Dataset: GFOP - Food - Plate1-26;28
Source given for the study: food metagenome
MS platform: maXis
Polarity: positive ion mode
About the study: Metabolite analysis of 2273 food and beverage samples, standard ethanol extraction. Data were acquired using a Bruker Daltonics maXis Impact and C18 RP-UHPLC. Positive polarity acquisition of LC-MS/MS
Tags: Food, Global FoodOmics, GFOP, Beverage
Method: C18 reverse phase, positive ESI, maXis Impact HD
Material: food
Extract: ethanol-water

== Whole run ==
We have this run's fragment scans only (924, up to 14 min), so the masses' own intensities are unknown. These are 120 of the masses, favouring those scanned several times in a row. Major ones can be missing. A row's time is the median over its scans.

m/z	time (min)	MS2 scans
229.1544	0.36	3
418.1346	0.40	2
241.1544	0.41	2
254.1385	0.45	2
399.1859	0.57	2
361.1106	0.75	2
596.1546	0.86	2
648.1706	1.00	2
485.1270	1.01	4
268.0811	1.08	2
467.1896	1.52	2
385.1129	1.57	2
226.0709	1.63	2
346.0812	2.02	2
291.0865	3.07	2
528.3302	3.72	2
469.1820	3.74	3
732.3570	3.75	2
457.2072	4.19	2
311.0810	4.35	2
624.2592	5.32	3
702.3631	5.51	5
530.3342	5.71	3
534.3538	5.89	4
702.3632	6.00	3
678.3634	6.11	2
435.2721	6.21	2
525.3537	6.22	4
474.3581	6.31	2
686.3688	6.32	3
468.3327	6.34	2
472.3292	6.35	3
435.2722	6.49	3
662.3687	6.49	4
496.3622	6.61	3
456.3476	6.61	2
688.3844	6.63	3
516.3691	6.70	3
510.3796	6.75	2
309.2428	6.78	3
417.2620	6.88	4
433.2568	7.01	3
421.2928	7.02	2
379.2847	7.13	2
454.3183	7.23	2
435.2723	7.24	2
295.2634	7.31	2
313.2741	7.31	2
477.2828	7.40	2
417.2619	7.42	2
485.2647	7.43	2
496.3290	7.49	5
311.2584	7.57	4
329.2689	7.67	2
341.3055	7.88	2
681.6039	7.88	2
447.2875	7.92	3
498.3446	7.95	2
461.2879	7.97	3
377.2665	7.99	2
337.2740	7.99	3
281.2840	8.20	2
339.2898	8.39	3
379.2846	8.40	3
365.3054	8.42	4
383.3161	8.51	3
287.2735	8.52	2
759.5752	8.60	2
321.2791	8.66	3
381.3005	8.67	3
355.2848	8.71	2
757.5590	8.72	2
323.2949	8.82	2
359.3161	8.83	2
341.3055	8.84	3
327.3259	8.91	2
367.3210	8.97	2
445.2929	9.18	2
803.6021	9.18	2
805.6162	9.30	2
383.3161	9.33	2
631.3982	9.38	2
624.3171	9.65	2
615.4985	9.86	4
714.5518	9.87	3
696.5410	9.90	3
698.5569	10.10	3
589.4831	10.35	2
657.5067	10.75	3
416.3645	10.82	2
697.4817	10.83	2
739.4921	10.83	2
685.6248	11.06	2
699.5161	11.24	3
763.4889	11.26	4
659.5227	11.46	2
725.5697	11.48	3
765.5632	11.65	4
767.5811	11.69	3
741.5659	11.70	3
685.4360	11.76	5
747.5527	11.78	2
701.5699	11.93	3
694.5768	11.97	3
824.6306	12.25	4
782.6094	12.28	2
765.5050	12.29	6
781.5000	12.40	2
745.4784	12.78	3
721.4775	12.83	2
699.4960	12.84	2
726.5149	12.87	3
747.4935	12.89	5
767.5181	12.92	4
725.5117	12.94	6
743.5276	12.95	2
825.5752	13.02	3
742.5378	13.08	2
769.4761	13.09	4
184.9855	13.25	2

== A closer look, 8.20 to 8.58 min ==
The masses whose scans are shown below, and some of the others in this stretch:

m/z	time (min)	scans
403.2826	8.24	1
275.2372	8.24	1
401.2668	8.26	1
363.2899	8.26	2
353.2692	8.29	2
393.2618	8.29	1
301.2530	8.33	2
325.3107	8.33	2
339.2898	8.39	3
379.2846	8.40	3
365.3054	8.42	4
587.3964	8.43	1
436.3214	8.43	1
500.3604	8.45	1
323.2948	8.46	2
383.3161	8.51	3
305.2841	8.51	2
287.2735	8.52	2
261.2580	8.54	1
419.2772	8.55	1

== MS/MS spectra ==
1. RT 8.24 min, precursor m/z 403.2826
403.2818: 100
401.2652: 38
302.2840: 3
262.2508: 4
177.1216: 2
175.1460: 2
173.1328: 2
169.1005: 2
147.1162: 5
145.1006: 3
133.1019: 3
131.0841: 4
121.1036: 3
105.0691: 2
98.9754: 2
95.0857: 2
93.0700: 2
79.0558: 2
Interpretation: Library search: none. Formula: undetermined. Small ions: 173.1328 C13H17+, 133.1019 C10H13+, 95.0857 C7H11+, 93.0700 C7H9+.

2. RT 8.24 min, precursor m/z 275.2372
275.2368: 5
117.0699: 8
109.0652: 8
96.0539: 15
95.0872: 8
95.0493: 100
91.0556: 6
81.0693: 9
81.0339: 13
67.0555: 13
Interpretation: Composition C19H31O+; not identified further. Confidence 0.98.
Peaks:
81.0339 C5H5O+
81.0693 C6H9+
95.0493 C6H7O+
109.0652 C7H9O+
117.0699 C9H9+
275.2368 C19H31O+ precursor

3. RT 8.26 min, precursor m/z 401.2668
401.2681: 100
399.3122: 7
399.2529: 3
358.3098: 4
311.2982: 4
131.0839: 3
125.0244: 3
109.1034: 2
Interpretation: Best ion formula, uncertain: C23H38NaO4+. Another ion of the same compound would help confirm this.

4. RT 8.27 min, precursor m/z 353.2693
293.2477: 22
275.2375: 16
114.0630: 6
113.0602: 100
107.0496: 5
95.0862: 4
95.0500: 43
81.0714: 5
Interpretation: Tentatively Persenone C, CCC=CCCCCCCCCCC=CC(=O)CC(O)COC(C)=O or a related isomer (C21H36O4, [M+H]+). Confidence 0.58.
Peaks:
95.0500 C6H7O+
95.0862 C7H11+
107.0496 C7H7O+
113.0602 C6H9O2+
275.2375 C19H31O+
293.2477 C19H33O2+

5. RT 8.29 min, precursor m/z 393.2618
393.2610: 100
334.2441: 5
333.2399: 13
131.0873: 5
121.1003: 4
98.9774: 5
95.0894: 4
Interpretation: Best ion formula, uncertain: C21H38NaO5+.

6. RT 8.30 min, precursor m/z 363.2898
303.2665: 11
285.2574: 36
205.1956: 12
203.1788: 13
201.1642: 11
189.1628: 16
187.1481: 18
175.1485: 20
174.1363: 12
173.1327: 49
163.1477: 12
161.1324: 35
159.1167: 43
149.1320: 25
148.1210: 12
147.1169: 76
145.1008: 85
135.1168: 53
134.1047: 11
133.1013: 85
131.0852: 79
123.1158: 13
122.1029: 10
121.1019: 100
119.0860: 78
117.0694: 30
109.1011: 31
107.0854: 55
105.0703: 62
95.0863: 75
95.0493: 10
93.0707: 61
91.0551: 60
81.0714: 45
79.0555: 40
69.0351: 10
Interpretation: Best ion formula, uncertain: C23H39O3+. Confidence 0.69.
Peaks:
91.0551 C7H7+
93.0707 C7H9+
95.0493 C6H7O+
95.0863 C7H11+
105.0703 C8H9+
107.0854 C8H11+
109.1011 C8H13+
117.0694 C9H9+
119.0860 C9H11+
121.1019 C9H13+
131.0852 C10H11+
133.1013 C10H13+
135.1168 C10H15+
145.1008 C11H13+
147.1169 C11H15+
149.1320 C11H17+
159.1167 C12H15+
161.1324 C12H17+
163.1477 C12H19+
173.1327 C13H17+
175.1485 C13H19+
187.1481 C14H19+
201.1642 C15H21+
205.1956 C15H25+
285.2574 C21H33+

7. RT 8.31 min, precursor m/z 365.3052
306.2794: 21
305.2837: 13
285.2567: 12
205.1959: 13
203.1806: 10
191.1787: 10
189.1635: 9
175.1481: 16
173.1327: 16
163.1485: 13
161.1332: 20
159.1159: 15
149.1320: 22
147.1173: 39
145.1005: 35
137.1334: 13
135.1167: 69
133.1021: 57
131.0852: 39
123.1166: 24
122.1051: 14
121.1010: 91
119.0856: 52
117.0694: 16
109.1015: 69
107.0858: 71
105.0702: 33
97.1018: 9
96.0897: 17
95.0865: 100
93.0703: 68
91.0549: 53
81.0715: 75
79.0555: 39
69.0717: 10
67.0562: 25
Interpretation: Composition C23H41O3+; not identified further. Confidence 1.00.
Peaks:
91.0549 C7H7+
93.0703 C7H9+
95.0865 C7H11+
97.1018 C7H13+
105.0702 C8H9+
107.0858 C8H11+
109.1015 C8H13+
117.0694 C9H9+
119.0856 C9H11+
121.1010 C9H13+
123.1166 C9H15+
131.0852 C10H11+
133.1021 C10H13+
135.1167 C10H15+
137.1334 C10H17+
147.1173 C11H15+
149.1320 C11H17+
161.1332 C12H17+
163.1485 C12H19+
173.1327 C13H17+
175.1481 C13H19+
189.1635 C14H21+
203.1806 C15H23+
205.1959 C15H25+
305.2837 C21H37O+

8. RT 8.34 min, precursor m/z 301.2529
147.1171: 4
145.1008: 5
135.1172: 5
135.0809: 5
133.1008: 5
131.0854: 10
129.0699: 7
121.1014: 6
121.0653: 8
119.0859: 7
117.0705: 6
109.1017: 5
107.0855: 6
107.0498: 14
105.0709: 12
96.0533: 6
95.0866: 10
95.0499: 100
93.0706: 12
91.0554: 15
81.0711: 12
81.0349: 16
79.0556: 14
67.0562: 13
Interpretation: Composition C21H33O+; not identified further. Confidence 0.99.
Possible structures (probability):
2-[(1E,8Z,11Z)-heptadeca-1,8,11-trienyl]furan, CCCCCC=CCC=CCCCCCC=Cc1ccco1 as [M+H]+: 0.44
1,4-Epoxy-16-hydroxyheneicos-1,3,12,14-tetraene, CCCCCC(O)C=CC=CCCCCCCCc1ccco1 as [M+H-H2O]+: 0.09
other: 0.47
Peaks:
91.0554 C7H7+
93.0706 C7H9+
95.0499 C6H7O+
95.0866 C7H11+
105.0709 C8H9+
107.0498 C7H7O+
107.0855 C8H11+
109.1017 C8H13+
117.0705 C9H9+
119.0859 C9H11+
121.0653 C8H9O+
121.1014 C9H13+
129.0699 C10H9+
131.0854 C10H11+
133.1008 C10H13+
135.0809 C9H11O+
135.1172 C10H15+
145.1008 C11H13+
147.1171 C11H15+

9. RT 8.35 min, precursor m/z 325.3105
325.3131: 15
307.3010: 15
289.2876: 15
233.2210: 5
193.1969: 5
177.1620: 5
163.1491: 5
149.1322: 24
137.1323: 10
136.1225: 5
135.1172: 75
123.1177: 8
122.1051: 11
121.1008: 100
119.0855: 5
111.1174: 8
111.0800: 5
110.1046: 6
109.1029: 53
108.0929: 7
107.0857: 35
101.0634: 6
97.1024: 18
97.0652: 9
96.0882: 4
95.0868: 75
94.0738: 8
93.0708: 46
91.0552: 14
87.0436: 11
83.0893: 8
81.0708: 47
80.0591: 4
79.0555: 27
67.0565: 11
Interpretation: A weak lead: FA 21:1, C21H40O2, [M+H]+. Confidence 0.67.
Peaks:
81.0708 C6H9+
87.0436 C4H7O2+
91.0552 C7H7+
93.0708 C7H9+
97.0652 C6H9O+
97.1024 C7H13+
107.0857 C8H11+
111.0800 C7H11O+
111.1174 C8H15+
119.0855 C9H11+
121.1008 C9H13+
123.1177 C9H15+
135.1172 C10H15+
137.1323 C10H17+
149.1322 C11H17+
163.1491 C12H19+
307.3010 C21H39O+
325.3131 C21H41O2+ precursor

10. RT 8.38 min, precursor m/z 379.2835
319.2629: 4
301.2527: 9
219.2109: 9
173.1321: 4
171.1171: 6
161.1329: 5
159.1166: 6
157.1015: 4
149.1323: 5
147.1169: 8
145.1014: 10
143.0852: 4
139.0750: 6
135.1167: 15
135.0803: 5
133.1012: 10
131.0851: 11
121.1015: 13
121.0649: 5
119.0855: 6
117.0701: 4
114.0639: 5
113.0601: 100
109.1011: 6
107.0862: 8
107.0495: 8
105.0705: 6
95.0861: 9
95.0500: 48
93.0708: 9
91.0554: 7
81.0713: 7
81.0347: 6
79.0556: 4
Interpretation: Ion C23H39O4+, likely [M+H]+ of C23H38O4; structure open. Confidence 0.71.
Possible structures for C23H38O4 [M+H]+ (probability):
Persenone A, CCCCCC=CCC=CCCCCCC=CC(=O)CC(O)COC(C)=O: 0.49
other: 0.51
Peaks:
91.0554 C7H7+
93.0708 C7H9+
95.0500 C6H7O+
95.0861 C7H11+
105.0705 C8H9+
107.0495 C7H7O+
107.0862 C8H11+
109.1011 C8H13+
113.0601 C6H9O2+
117.0701 C9H9+
119.0855 C9H11+
121.0649 C8H9O+
121.1015 C9H13+
131.0851 C10H11+
133.1012 C10H13+
135.0803 C9H11O+
135.1167 C10H15+
139.0750 C8H11O2+
143.0852 C11H11+
145.1014 C11H13+
147.1169 C11H15+
149.1323 C11H17+
157.1015 C12H13+
159.1166 C12H15+
161.1329 C12H17+
171.1171 C13H15+
173.1321 C13H17+
219.2109 C16H27+
301.2527 C21H33O+
319.2629 C21H35O2+

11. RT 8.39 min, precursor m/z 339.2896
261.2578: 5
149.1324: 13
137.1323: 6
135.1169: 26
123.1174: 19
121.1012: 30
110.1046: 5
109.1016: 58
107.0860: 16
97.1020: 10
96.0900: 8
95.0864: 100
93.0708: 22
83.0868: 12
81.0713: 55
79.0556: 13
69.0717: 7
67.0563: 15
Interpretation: Ion C21H39O3+, likely [M+H-H2O]+ of C21H40O4; structure open. Confidence 0.85. Likely class: Glycerolipids.
Peaks:
93.0708 C7H9+
95.0864 C7H11+
97.1020 C7H13+
107.0860 C8H11+
109.1016 C8H13+
121.1012 C9H13+
123.1174 C9H15+
135.1169 C10H15+
137.1323 C10H17+
149.1324 C11H17+
261.2578 C19H33+

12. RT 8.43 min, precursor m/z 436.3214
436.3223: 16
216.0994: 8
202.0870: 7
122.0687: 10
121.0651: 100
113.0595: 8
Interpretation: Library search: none. Ranked ion formulas (unconfirmed): C29H42NO2+ 0.80. The first would be C29H41NO2 as [M+H]+. Assuming C29H42NO2+: peaks explained: 202.0870 C12H12NO2+, 121.0651 C8H9O+, 113.0595 C6H9O2+.

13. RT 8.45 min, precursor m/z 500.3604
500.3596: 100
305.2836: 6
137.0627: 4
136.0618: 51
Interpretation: Best ion formula, uncertain: C28H46N5O3+. Confidence 0.79.
Possible structures for C28H45N5O3 [M+H]+ (probability):
CCCCCCCCC=CCCCCCCCC(=O)Nc1ncnc2c1ncn2C1CCC(CO)O1: 0.16
other: 0.84
Peaks:
136.0618 C5H6N5+
305.2836 C21H37O+
500.3596 C28H46N5O3+ precursor

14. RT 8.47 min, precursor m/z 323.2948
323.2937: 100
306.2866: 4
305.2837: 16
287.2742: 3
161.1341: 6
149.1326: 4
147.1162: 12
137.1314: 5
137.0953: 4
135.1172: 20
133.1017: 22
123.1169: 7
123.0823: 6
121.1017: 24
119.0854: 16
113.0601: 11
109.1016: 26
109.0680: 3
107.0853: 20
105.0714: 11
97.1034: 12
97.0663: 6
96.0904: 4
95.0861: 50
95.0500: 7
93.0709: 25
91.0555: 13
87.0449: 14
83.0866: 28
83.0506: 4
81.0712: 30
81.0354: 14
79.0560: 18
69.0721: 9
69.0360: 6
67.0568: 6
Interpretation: Composition C21H39O2+; not identified further. Confidence 0.99.
Peaks:
83.0866 C6H11+
87.0449 C4H7O2+
93.0709 C7H9+
95.0500 C6H7O+
95.0861 C7H11+
107.0853 C8H11+
109.1016 C8H13+
113.0601 C6H9O2+
119.0854 C9H11+
121.1017 C9H13+
123.1169 C9H15+
133.1017 C10H13+
135.1172 C10H15+
147.1162 C11H15+
149.1326 C11H17+
287.2742 C21H35+
305.2837 C21H37O+
323.2937 C21H39O2+ precursor

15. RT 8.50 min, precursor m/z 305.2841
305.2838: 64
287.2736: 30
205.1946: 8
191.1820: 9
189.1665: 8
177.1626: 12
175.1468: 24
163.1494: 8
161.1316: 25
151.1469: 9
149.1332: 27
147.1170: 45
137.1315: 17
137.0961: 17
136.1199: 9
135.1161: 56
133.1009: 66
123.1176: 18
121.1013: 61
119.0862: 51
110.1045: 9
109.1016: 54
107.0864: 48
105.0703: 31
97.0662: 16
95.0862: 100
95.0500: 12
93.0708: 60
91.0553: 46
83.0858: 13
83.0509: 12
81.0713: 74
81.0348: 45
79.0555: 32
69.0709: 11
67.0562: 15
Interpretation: Composition C21H37O+; not identified further. Confidence 1.00.
Peaks:
69.0709 C5H9+
83.0858 C6H11+
91.0553 C7H7+
93.0708 C7H9+
95.0500 C6H7O+
95.0862 C7H11+
105.0703 C8H9+
107.0864 C8H11+
109.1016 C8H13+
119.0862 C9H11+
121.1013 C9H13+
123.1176 C9H15+
133.1009 C10H13+
137.0961 C9H13O+
147.1170 C11H15+
149.1332 C11H17+
163.1494 C12H19+
205.1946 C15H25+
287.2736 C21H35+
305.2838 C21H37O+ precursor

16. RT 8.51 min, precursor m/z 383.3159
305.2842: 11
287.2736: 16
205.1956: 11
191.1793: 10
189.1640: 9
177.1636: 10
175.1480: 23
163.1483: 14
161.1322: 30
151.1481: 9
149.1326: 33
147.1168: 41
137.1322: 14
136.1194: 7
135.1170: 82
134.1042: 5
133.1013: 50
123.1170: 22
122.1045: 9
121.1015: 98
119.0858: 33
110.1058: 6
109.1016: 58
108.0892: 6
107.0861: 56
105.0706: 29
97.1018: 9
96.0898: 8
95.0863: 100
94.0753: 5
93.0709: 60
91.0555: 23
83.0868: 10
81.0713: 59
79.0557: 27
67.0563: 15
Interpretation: Ion C23H43O4+, likely [M+H]+ of C23H42O4; structure open. Confidence 0.96.
Peaks:
93.0709 C7H9+
95.0863 C7H11+
97.1018 C7H13+
105.0706 C8H9+
107.0861 C8H11+
109.1016 C8H13+
119.0858 C9H11+
121.1015 C9H13+
123.1170 C9H15+
133.1013 C10H13+
135.1170 C10H15+
137.1322 C10H17+
147.1168 C11H15+
149.1326 C11H17+
151.1481 C11H19+
161.1322 C12H17+
163.1483 C12H19+
175.1480 C13H19+
177.1636 C13H21+
189.1640 C14H21+
191.1793 C14H23+
205.1956 C15H25+
287.2736 C21H35+
305.2842 C21H37O+

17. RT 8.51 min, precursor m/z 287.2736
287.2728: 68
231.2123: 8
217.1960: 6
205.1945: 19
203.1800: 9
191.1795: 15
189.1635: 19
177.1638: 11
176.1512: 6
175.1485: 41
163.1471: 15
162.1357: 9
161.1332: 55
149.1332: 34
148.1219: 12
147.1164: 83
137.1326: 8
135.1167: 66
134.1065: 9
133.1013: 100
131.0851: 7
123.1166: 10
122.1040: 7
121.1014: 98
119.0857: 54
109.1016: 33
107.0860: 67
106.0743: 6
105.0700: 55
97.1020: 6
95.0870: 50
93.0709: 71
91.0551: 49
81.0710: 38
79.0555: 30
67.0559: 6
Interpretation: Composition C21H35+; not identified further. Confidence 0.99.
Peaks:
81.0710 C6H9+
91.0551 C7H7+
93.0709 C7H9+
97.1020 C7H13+
105.0700 C8H9+
107.0860 C8H11+
109.1016 C8H13+
119.0857 C9H11+
121.1014 C9H13+
123.1166 C9H15+
131.0851 C10H11+
133.1013 C10H13+
135.1167 C10H15+
137.1326 C10H17+
147.1164 C11H15+
149.1332 C11H17+
161.1332 C12H17+
175.1485 C13H19+
177.1638 C13H21+
189.1635 C14H21+
191.1795 C14H23+
203.1800 C15H23+
205.1945 C15H25+
217.1960 C16H25+
287.2728 C21H35+ precursor

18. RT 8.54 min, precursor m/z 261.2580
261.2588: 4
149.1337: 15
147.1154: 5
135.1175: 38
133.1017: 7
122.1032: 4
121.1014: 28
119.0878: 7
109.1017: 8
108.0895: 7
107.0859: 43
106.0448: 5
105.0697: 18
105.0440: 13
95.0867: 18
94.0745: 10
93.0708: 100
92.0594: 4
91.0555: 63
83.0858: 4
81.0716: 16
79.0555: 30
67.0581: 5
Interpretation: Composition C19H33+; not identified further. This scan alone may not settle the call. Confidence 0.98.
Peaks:
83.0858 C6H11+
93.0708 C7H9+
95.0867 C7H11+
105.0697 C8H9+
107.0859 C8H11+
109.1017 C8H13+
121.1014 C9H13+
133.1017 C10H13+
135.1175 C10H15+
149.1337 C11H17+
261.2588 C19H33+ precursor

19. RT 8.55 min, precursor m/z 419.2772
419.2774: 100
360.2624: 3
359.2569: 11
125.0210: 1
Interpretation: Composition C23H40NaO5+; not identified further. Confidence 0.97.
Peaks:
125.0210 C4H6NaO3+
359.2569 C21H36NaO3+
419.2774 C23H40NaO5+ precursor

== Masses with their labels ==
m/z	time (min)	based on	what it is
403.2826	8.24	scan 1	unlabelled
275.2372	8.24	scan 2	C19H31O+
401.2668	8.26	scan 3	tentatively C23H38NaO4+
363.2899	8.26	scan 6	tentatively C23H39O3+
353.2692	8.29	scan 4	tentatively Persenone C or an isomer, C21H36O4 [M+H]+
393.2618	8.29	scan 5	tentatively C21H38NaO5+
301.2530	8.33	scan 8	C21H33O+
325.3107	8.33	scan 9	tentatively FA 21:1, C21H40O2 [M+H]+
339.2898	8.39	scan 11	probably C21H40O4 [M+H-H2O]+
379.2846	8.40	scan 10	probably C23H38O4 [M+H]+
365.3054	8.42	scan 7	C23H41O3+
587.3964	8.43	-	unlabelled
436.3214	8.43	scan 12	unlabelled
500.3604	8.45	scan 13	tentatively C28H46N5O3+
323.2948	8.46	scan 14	C21H39O2+
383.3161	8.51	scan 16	probably C23H42O4 [M+H]+
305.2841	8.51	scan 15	C21H37O+
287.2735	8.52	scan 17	C21H35+
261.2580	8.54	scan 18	probably C19H33+
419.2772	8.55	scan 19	C23H40NaO5+